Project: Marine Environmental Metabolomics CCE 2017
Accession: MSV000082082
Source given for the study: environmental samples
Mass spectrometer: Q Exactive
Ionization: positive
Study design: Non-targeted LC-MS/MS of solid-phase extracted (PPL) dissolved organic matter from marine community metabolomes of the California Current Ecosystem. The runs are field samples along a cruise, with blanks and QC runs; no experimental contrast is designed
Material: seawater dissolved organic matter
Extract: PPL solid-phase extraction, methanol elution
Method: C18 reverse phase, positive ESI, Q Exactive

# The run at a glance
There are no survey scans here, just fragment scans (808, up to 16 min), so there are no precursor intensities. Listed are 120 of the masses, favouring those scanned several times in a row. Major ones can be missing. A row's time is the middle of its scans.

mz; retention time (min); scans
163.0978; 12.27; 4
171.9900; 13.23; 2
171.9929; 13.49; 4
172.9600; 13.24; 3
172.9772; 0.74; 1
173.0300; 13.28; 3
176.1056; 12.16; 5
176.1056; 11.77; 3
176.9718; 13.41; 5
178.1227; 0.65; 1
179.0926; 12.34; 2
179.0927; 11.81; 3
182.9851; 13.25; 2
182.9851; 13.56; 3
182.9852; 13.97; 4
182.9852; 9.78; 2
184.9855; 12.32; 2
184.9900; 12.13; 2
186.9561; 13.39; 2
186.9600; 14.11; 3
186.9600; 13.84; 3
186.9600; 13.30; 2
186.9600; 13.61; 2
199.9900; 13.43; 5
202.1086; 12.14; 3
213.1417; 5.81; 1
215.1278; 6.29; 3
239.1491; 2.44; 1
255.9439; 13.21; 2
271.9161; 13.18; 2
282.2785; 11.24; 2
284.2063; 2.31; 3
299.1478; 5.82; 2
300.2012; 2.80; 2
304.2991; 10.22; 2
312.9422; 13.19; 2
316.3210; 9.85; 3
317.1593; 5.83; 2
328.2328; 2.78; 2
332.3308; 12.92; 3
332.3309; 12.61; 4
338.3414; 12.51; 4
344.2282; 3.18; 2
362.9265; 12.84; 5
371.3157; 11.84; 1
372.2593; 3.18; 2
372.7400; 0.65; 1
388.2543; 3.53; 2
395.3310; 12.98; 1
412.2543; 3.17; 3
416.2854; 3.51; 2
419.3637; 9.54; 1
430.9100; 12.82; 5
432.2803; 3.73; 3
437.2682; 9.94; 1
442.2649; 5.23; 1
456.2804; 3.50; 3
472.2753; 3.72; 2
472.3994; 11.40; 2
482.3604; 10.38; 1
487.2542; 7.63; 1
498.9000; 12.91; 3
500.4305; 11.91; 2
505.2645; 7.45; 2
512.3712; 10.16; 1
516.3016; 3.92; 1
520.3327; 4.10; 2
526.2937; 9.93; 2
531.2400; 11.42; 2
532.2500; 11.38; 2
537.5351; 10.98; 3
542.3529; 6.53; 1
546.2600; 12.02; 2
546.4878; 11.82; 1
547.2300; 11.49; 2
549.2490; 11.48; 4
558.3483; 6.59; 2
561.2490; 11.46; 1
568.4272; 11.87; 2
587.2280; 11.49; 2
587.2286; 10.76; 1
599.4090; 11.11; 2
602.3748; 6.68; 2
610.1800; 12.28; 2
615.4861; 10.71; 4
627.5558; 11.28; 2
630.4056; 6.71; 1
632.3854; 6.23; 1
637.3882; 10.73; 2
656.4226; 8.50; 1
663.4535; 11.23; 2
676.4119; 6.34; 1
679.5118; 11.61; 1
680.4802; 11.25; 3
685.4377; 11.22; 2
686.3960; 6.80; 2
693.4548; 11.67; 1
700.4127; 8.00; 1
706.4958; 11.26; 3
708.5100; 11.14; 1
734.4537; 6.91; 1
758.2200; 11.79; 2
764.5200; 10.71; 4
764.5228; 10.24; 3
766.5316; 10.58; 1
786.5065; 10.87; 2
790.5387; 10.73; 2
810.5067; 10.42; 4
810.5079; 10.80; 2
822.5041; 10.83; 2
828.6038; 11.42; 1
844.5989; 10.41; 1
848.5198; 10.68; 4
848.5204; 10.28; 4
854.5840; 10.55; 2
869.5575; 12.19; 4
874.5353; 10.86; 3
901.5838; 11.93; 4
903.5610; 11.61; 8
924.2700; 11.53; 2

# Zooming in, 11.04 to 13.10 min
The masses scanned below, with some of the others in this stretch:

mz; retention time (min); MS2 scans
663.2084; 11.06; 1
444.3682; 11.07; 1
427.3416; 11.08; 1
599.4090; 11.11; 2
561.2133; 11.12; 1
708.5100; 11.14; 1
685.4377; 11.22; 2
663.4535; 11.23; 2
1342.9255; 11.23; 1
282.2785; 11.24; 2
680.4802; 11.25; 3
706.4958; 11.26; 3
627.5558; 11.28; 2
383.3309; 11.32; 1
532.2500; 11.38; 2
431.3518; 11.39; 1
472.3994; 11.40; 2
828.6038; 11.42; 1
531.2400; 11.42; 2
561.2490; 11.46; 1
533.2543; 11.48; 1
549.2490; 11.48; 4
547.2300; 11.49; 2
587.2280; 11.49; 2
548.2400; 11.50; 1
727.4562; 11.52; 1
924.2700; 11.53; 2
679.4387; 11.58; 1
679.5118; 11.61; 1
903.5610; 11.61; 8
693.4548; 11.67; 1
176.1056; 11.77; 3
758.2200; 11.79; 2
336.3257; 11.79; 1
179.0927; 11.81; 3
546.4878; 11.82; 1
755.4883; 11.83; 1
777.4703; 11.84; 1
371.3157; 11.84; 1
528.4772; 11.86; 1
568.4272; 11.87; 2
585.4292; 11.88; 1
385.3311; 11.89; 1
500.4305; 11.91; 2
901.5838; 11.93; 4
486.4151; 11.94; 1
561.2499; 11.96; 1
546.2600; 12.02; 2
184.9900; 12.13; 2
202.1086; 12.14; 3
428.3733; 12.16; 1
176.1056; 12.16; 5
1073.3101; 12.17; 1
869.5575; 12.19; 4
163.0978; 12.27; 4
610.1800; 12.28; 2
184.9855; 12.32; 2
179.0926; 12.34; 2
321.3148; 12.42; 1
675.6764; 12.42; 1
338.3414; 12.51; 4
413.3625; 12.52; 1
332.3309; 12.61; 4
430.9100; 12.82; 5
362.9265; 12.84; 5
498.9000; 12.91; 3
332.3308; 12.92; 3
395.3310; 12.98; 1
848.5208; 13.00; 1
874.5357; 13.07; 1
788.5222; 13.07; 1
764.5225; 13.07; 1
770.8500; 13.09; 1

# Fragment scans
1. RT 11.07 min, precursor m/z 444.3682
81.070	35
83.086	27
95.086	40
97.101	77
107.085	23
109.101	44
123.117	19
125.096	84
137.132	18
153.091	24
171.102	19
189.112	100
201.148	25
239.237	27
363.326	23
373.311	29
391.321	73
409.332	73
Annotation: Composition C25H50NO5+; not identified further.
Peak formulas, by exact mass: 81.070 C6H9+; 83.086 C6H11+; 95.086 C7H11+; 97.101 C7H13+; 107.085 C8H11+; 109.101 C8H13+; 123.117 C9H15+; 125.096 C8H13O+; 137.132 C10H17+; 153.091 C9H13O2+; 171.102 C9H15O3+; 189.112 C9H17O4+; 201.148 C11H21O3+; 239.237 C16H31O+; 363.326 C24H43O2+; 373.311 C25H41O2+; 391.321 C25H43O3+ (loss of 2 H2O + NH3); 409.332 C25H45O4+ (loss of H2O + NH3)

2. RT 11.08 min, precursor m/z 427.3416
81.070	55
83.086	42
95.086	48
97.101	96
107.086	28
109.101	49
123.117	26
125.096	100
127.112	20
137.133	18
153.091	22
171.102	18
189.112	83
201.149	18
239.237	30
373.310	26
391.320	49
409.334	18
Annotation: Ion C25H47O5+, likely [M+H]+ of C25H46O5; structure open.
Peak formulas, by exact mass: 81.070 C6H9+; 83.086 C6H11+; 95.086 C7H11+; 97.101 C7H13+; 107.086 C8H11+; 109.101 C8H13+; 123.117 C9H15+; 125.096 C8H13O+; 127.112 C8H15O+; 137.133 C10H17+; 153.091 C9H13O2+; 171.102 C9H15O3+; 189.112 C9H17O4+; 201.149 C11H21O3+; 239.237 C16H31O+; 373.310 C25H41O2+ (loss of 3 H2O); 391.320 C25H43O3+ (loss of 2 H2O)

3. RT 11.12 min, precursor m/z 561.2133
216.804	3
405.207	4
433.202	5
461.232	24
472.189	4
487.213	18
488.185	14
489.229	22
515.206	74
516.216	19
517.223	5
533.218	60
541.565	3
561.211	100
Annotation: Tentative composition C33H29N4O5+.
Peak formulas, by exact mass: 405.207 C27H25N4+; 461.232 C30H29N4O+ (loss of C3O4); 472.189 C27H26N3O5+ (loss of C6H3N); 487.213 C31H27N4O2+ (loss of C2H2O3); 488.185 C32H26NO4+ (loss of CH3N3O); 489.229 C31H29N4O2+ (loss of C2O3); 515.206 C32H27N4O3+ (loss of CH2O2); 516.216 C32H28N4O3+•; 533.218 C32H29N4O4+ (loss of CO); 561.211 C33H29N4O5+ (precursor)

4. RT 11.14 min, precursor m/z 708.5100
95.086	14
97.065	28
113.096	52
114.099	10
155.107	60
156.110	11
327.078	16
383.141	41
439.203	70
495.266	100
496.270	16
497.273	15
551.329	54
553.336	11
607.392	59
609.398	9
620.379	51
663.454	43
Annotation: Mass differences fit C2H7N to 663.454. Small ions: 155.107 C9H15O2+, 113.096 C7H13O+, 97.065 C6H9O+, 95.086 C7H11+. Formula candidates: C46H66N3O3+, score 0.16.

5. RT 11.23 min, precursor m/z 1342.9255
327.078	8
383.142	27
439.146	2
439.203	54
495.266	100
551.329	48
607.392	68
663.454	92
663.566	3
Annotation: Composition C84H130NO8P2+; not identified further. This ion alone may not settle the call. Much of the strong signal is not assigned to this ion.

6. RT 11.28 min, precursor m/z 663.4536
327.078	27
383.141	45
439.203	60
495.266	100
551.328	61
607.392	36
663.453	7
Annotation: Neutral formula C42H63O4P ([M+H]+); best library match Tris(2,4-di-tert-butylphenyl)phosphate, SMILES CC(C)(C)c1ccc(OP(=O)(Oc2ccc(C(C)(C)C)cc2C(C)(C)C)Oc2ccc(C(C)(C)C)cc2C(C)(C)C)c(C(C)(C)C)c1.
Peak formulas, by exact mass: 383.141 C22H24O4P+; 439.203 C26H32O4P+; 495.266 C30H40O4P+; 551.328 C34H48O4P+; 607.392 C38H56O4P+ (loss of C4H8); 663.453 C42H64O4P+ (precursor)

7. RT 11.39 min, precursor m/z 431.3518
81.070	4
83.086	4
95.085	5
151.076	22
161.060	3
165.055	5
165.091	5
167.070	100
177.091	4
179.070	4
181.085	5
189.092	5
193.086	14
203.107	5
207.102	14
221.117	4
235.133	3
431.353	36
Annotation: Composition C28H47O3+; not identified further.
Peak formulas, by exact mass: 95.085 C7H11+; 151.076 C9H11O2+; 165.055 C9H9O3+; 165.091 C10H13O2+; 167.070 C9H11O3+; 177.091 C11H13O2+; 181.085 C10H13O3+; 189.092 C12H13O2+; 193.086 C11H13O3+; 203.107 C13H15O2+; 207.102 C12H15O3+; 221.117 C13H17O3+; 431.353 C28H47O3+ (precursor)

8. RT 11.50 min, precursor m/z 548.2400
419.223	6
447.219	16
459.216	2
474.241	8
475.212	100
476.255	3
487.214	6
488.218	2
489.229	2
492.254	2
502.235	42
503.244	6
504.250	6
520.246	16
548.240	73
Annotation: Mass differences fit CO to 520.246, CH2O2 to 502.235.

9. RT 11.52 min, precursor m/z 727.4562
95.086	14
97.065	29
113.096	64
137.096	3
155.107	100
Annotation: Formula candidates: C46H63O7+, score 0.70; C39H68O10P+, score 0.17. Top candidate: [M+H]+ of C46H62O7. If C46H63O7+: peaks explained: 155.107 C9H15O2+, 113.096 C7H13O+, 97.065 C6H9O+, 95.086 C7H11+.

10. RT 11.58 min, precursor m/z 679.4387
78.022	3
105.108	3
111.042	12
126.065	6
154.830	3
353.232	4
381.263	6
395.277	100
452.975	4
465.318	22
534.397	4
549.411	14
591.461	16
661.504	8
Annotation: Tentative composition C36H64NaO10+.
Peak formulas, by exact mass: 111.042 C4H8NaO2+; 353.232 C20H33O5+; 395.277 C21H40NaO5+; 465.318 C25H46NaO6+; 549.411 C31H58NaO6+

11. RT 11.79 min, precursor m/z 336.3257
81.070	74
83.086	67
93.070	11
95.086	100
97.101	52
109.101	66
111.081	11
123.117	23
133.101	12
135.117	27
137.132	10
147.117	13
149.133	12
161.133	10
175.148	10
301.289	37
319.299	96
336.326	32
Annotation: Composition C22H42NO+; not identified further.
Peak formulas, by exact mass: 81.070 C6H9+; 83.086 C6H11+; 93.070 C7H9+; 95.086 C7H11+; 97.101 C7H13+; 109.101 C8H13+; 111.081 C7H11O+; 123.117 C9H15+; 133.101 C10H13+; 135.117 C10H15+; 137.132 C10H17+; 147.117 C11H15+; 149.133 C11H17+; 161.133 C12H17+; 175.148 C13H19+; 301.289 C22H37+ (loss of H2O + NH3); 319.299 C22H39O+ (loss of NH3); 336.326 C22H42NO+ (precursor)

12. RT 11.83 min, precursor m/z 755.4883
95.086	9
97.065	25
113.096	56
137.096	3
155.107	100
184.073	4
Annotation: Formula candidates: C48H67O7+, score 0.67; C41H72O10P+, score 0.08. Top candidate: [M+H]+ of C48H66O7. If C48H67O7+: peaks explained: 155.107 C9H15O2+, 113.096 C7H13O+, 97.065 C6H9O+, 95.086 C7H11+.

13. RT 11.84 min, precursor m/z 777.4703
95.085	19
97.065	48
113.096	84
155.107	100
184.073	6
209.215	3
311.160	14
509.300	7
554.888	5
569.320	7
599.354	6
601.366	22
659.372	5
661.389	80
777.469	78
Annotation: Small ions: 155.107 C9H15O2+, 113.096 C7H13O+, 97.065 C6H9O+, 95.085 C7H11+.

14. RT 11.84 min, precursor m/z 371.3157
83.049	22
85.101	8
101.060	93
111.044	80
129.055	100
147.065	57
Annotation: Di(2-ethylhexyl) adipate, C22H42O4, [M+H]+, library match (level 2). SMILES C(OC(=O)CCCCC(=O)OCC(CC)CCCC)C(CC)CCCC A positional isomer or stereoisomer could give the same spectrum.
Peak formulas, by exact mass: 83.049 C5H7O+; 101.060 C5H9O2+; 111.044 C6H7O2+; 129.055 C6H9O3+; 147.065 C6H11O4+

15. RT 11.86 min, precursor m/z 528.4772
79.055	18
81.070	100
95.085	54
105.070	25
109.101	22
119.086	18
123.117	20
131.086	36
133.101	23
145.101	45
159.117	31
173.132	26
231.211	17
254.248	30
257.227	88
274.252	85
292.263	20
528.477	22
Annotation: Tentative composition C35H62NO2+.
Peak formulas, by exact mass: 79.055 C6H7+; 81.070 C6H9+; 95.085 C7H11+; 105.070 C8H9+; 109.101 C8H13+; 119.086 C9H11+; 123.117 C9H15+; 131.086 C10H11+; 133.101 C10H13+; 145.101 C11H13+; 159.117 C12H15+; 173.132 C13H17+; 231.211 C17H27+; 254.248 C16H32NO+; 257.227 C19H29+; 274.252 C19H32N+; 292.263 C19H34NO+; 528.477 C35H62NO2+ (precursor)

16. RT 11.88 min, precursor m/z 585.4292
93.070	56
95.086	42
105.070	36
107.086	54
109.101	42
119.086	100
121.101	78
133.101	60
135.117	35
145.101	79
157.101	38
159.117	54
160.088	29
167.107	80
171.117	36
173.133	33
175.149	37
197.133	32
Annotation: Tentative: Antheraxanthin (C40H56O3, [M+H]+), CC(C=CC=C(C)C=CC1=C(C)CC(O)CC1(C)C)=CC=CC=C(C)C=CC=C(C)C=CC12OC1(C)CC(O)CC2(C)C, or a close isomer.
Peak formulas, by exact mass: 93.070 C7H9+; 95.086 C7H11+; 105.070 C8H9+; 107.086 C8H11+; 109.101 C8H13+; 119.086 C9H11+; 121.101 C9H13+; 133.101 C10H13+; 135.117 C10H15+; 145.101 C11H13+; 157.101 C12H13+; 159.117 C12H15+; 171.117 C13H15+; 173.133 C13H17+; 175.149 C13H19+; 197.133 C15H17+

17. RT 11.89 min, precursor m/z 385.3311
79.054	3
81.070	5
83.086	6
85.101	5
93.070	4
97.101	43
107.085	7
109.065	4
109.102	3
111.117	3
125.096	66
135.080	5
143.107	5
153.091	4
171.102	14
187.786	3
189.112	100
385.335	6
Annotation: Ion C23H45O4+, likely [M+H]+ of C23H44O4; structure open. Likely class: Fatty Acyls.
Structure candidates for C23H44O4 [M+H]+, most likely first: 9-oxo-9-tetradecoxynonanoic acid, CCCCCCCCCCCCCCOC(=O)CCCCCCCC(=O)O (0.28); not listed (0.72)
Peak formulas, by exact mass: 81.070 C6H9+; 83.086 C6H11+; 85.101 C6H13+; 97.101 C7H13+; 107.085 C8H11+; 125.096 C8H13O+; 135.080 C9H11O+; 143.107 C8H15O2+; 153.091 C9H13O2+; 171.102 C9H15O3+; 189.112 C9H17O4+; 385.335 C23H45O4+ (precursor)

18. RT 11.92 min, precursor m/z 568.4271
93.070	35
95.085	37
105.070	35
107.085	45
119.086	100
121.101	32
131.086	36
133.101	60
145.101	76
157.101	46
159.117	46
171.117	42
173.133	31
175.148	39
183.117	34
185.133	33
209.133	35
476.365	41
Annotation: Small ions: 173.133 C13H17+, 171.117 C13H15+, 159.117 C12H15+, 157.101 C12H13+, 145.101 C11H13+, 133.101 C10H13+, 131.086 C10H11+, 121.101 C9H13+, 119.086 C9H11+, 107.085 C8H11+, 105.070 C8H9+, 95.085 C7H11+, 93.070 C7H9+. Formula candidates: C36H59NO2P+, score 0.14.

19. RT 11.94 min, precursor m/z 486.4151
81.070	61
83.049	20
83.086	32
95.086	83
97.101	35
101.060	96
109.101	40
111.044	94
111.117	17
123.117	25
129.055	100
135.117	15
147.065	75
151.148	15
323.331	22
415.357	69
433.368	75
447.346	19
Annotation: Composition C28H56NO5+; not identified further.
Peak formulas, by exact mass: 81.070 C6H9+; 83.049 C5H7O+; 83.086 C6H11+; 95.086 C7H11+; 97.101 C7H13+; 101.060 C5H9O2+; 109.101 C8H13+; 111.044 C6H7O2+; 111.117 C8H15+; 123.117 C9H15+; 129.055 C6H9O3+; 135.117 C10H15+; 147.065 C6H11O4+; 151.148 C11H19+; 323.331 C22H43O+; 415.357 C28H47O2+; 433.368 C28H49O3+ (loss of 2 H2O + NH3)

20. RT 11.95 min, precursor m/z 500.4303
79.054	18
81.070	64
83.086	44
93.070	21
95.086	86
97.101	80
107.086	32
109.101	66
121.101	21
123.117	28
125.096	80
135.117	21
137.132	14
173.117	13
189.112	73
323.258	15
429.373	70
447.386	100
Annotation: Tentative composition C29H58NO5+.
Peak formulas, by exact mass: 79.054 C6H7+; 81.070 C6H9+; 83.086 C6H11+; 93.070 C7H9+; 95.086 C7H11+; 97.101 C7H13+; 107.086 C8H11+; 109.101 C8H13+; 121.101 C9H13+; 123.117 C9H15+; 125.096 C8H13O+; 135.117 C10H15+; 137.132 C10H17+; 173.117 C9H17O3+; 189.112 C9H17O4+; 429.373 C29H49O2+

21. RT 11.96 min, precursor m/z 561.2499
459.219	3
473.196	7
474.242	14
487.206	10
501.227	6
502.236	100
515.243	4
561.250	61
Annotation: Tentative composition C34H33N4O4+. A better scan would help confirm this.
Peak formulas, by exact mass: 473.196 C30H25N4O2+ (loss of C4H8O2); 474.242 C33H32NO2+ (loss of CHN3O2); 501.227 C32H29N4O2+ (loss of C2H4O2); 502.236 C32H30N4O2+•; 515.243 C33H31N4O2+ (loss of CH2O2); 561.250 C34H33N4O4+ (precursor)

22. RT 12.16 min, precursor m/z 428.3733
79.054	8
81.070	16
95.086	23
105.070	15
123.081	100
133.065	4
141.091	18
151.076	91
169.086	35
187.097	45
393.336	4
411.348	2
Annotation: Composition C25H50NO4+; not identified further.
Peak formulas, by exact mass: 79.054 C6H7+; 81.070 C6H9+; 95.086 C7H11+; 105.070 C8H9+; 123.081 C8H11O+; 141.091 C8H13O2+; 151.076 C9H11O2+; 169.086 C9H13O3+; 187.097 C9H15O4+; 393.336 C25H45O3+ (loss of H2O + NH3)

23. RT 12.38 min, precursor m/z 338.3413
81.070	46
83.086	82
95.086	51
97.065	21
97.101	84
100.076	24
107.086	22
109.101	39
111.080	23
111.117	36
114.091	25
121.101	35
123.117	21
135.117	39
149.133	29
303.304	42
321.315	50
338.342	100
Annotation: Composition C22H44NO+; not identified further. Likely class: Fatty Acyls. May be an in-source fragment.
Peak formulas, by exact mass: 81.070 C6H9+; 83.086 C6H11+; 95.086 C7H11+; 97.065 C6H9O+; 97.101 C7H13+; 100.076 C5H10NO+; 107.086 C8H11+; 109.101 C8H13+; 111.080 C7H11O+; 111.117 C8H15+; 114.091 C6H12NO+; 121.101 C9H13+; 123.117 C9H15+; 135.117 C10H15+; 149.133 C11H17+; 303.304 C22H39+ (loss of H2O + NH3); 321.315 C22H41O+ (loss of NH3); 338.342 C22H44NO+ (precursor)

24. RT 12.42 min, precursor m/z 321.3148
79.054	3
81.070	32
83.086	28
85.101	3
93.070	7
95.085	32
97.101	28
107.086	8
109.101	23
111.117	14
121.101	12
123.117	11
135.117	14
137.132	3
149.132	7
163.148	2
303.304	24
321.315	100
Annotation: Composition C22H41O+; not identified further. Likely class: Fatty Acyls.
Peak formulas, by exact mass: 79.054 C6H7+; 81.070 C6H9+; 83.086 C6H11+; 85.101 C6H13+; 93.070 C7H9+; 95.085 C7H11+; 97.101 C7H13+; 107.086 C8H11+; 109.101 C8H13+; 111.117 C8H15+; 121.101 C9H13+; 123.117 C9H15+; 135.117 C10H15+; 137.132 C10H17+; 149.132 C11H17+; 163.148 C12H19+; 303.304 C22H39+ (loss of H2O); 321.315 C22H41O+ (precursor)

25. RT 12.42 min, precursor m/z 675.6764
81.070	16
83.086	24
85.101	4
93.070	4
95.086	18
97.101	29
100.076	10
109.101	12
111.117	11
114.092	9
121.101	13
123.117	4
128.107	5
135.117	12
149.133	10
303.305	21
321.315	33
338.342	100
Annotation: Composition C44H87N2O2+; not identified further. Likely class: Fatty Acyls.
Peak formulas, by exact mass: 81.070 C6H9+; 83.086 C6H11+; 85.101 C6H13+; 93.070 C7H9+; 95.086 C7H11+; 97.101 C7H13+; 100.076 C5H10NO+; 109.101 C8H13+; 111.117 C8H15+; 114.092 C6H12NO+; 121.101 C9H13+; 123.117 C9H15+; 128.107 C7H14NO+; 135.117 C10H15+; 149.133 C11H17+; 303.305 C22H39+; 321.315 C22H41O+; 338.342 C22H44NO+

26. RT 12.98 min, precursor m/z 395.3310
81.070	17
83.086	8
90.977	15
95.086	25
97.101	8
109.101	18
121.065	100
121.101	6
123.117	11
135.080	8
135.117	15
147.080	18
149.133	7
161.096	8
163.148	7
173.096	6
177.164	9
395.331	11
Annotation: Ion C28H43O+, likely [M+H]+ of C28H42O; structure open.
Structure candidates for C28H42O [M+H]+, most likely first: 24-methylenecholesta-1,4-dien-3-one, C=C(CCC(C)C1CCC2C3CCC4=CC(=O)C=CC4(C)C3CCC12C)C(C)C (0.18); not listed (0.82)
Peak formulas, by exact mass: 81.070 C6H9+; 83.086 C6H11+; 95.086 C7H11+; 97.101 C7H13+; 109.101 C8H13+; 121.065 C8H9O+; 121.101 C9H13+; 123.117 C9H15+; 135.080 C9H11O+; 135.117 C10H15+; 147.080 C10H11O+; 149.133 C11H17+; 161.096 C11H13O+; 163.148 C12H19+; 173.096 C12H13O+; 177.164 C13H21+; 395.331 C28H43O+ (precursor)

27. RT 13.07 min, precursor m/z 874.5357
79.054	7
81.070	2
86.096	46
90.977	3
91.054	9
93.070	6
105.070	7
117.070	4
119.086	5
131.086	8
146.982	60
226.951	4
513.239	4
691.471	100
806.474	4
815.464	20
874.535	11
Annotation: [M+Na]+ of PC 42:11, C50H78NO8P.
Peak formulas, by exact mass: 79.054 C6H7+; 86.096 C5H12N+; 91.054 C7H7+; 93.070 C7H9+; 105.070 C8H9+; 117.070 C9H9+; 119.086 C9H11+; 131.086 C10H11+; 146.982 C2H5NaO4P+; 806.474 C45H70NNaO8P+ (loss of C5H8); 815.464 C47H69NaO8P+ (loss of C3H9N); 874.535 C50H78NNaO8P+ (precursor)

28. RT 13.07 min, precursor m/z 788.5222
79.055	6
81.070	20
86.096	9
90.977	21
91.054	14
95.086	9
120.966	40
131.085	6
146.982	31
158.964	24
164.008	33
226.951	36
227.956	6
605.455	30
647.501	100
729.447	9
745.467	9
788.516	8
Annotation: Tentative composition C45H75NO8P+.

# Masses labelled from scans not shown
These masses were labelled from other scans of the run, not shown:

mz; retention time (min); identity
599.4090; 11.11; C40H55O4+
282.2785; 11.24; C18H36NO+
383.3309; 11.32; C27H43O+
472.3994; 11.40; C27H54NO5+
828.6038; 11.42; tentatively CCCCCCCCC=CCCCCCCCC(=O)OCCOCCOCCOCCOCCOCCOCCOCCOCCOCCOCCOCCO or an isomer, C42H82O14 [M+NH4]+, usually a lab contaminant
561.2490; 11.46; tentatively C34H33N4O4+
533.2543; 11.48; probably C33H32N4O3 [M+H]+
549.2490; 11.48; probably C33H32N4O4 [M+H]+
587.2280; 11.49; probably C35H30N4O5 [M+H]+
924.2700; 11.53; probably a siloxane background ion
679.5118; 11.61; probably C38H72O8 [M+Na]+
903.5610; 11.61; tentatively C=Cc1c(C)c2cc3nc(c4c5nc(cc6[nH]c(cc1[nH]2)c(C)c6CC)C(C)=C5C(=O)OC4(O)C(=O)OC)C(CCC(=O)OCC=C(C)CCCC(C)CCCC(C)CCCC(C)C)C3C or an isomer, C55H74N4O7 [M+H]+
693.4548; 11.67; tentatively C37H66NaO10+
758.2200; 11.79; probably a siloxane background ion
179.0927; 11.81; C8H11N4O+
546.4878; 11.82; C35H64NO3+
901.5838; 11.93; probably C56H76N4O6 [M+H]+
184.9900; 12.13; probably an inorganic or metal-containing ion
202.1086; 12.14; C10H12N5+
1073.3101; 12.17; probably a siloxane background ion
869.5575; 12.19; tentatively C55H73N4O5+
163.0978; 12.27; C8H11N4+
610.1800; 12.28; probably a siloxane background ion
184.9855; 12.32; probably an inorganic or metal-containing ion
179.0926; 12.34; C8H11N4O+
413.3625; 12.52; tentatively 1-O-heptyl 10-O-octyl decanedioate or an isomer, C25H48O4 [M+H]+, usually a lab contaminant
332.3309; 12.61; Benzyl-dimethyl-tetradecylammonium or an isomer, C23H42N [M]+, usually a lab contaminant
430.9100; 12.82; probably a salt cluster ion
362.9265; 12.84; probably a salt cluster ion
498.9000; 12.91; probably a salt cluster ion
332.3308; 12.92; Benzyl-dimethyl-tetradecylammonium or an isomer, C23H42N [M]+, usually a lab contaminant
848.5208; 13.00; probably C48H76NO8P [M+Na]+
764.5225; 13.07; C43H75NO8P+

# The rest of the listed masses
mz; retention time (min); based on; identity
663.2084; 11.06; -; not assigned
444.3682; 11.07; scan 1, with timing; probably [M+NH4]+ of the molecule that gives 427.3416 (C25H46O5)
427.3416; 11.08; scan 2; probably C25H46O5 [M+H]+
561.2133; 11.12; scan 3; tentatively C33H29N4O5+
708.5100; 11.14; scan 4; not assigned
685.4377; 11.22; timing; probably [M+Na]+ of the molecule that gives 663.4535 (putatively Tris(2,4-di-tert-butylphenyl)phosphate), usually a lab contaminant
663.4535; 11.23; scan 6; putatively Tris(2,4-di-tert-butylphenyl)phosphate, C42H63O4P [M+H]+, usually a lab contaminant
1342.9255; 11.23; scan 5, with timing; probably [2M+NH4]+ of the molecule that gives 663.4535 (putatively Tris(2,4-di-tert-butylphenyl)phosphate), usually a lab contaminant
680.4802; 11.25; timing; probably [M+NH4]+ of the molecule that gives 663.4535 (putatively Tris(2,4-di-tert-butylphenyl)phosphate), usually a lab contaminant
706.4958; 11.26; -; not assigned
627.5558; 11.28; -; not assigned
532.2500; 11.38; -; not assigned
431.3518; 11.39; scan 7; C28H47O3+
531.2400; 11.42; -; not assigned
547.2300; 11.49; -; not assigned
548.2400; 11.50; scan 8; not assigned
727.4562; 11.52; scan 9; not assigned
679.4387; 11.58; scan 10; tentatively C36H64NaO10+
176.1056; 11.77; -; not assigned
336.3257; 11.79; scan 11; C22H42NO+
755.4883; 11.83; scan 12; not assigned
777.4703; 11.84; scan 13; not assigned
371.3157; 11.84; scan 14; putatively Di(2-ethylhexyl) adipate, C22H42O4 [M+H]+, usually a lab contaminant
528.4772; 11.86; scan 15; tentatively C35H62NO2+
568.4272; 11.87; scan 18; not assigned
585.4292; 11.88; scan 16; tentatively Antheraxanthin or an isomer, C40H56O3 [M+H]+
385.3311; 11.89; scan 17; probably C23H44O4 [M+H]+
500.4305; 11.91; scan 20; tentatively C29H58NO5+
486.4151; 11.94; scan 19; C28H56NO5+
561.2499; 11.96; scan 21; tentatively C34H33N4O4+
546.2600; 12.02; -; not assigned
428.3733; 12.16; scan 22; C25H50NO4+
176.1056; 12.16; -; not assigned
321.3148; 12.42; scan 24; C22H41O+
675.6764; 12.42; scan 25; C44H87N2O2+
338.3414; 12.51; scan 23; C22H44NO+
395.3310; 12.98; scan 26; probably C28H42O [M+H]+
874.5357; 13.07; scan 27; PC 42:11, C50H78NO8P [M+Na]+
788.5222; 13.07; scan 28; tentatively C45H75NO8P+
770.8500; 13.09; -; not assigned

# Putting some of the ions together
- At 11.08 min, 2 masses probably come from one molecule, C25H46O5: 427.3416 [M+H]+ and 444.3682 [M+NH4]+.
- At 11.23 min, 4 masses probably come from one molecule, putatively Tris(2,4-di-tert-butylphenyl)phosphate (C42H63O4P), usually a lab contaminant: 663.4535 [M+H]+, 685.4377 [M+Na]+, 680.4802 [M+NH4]+ and 1342.9255 [2M+NH4]+.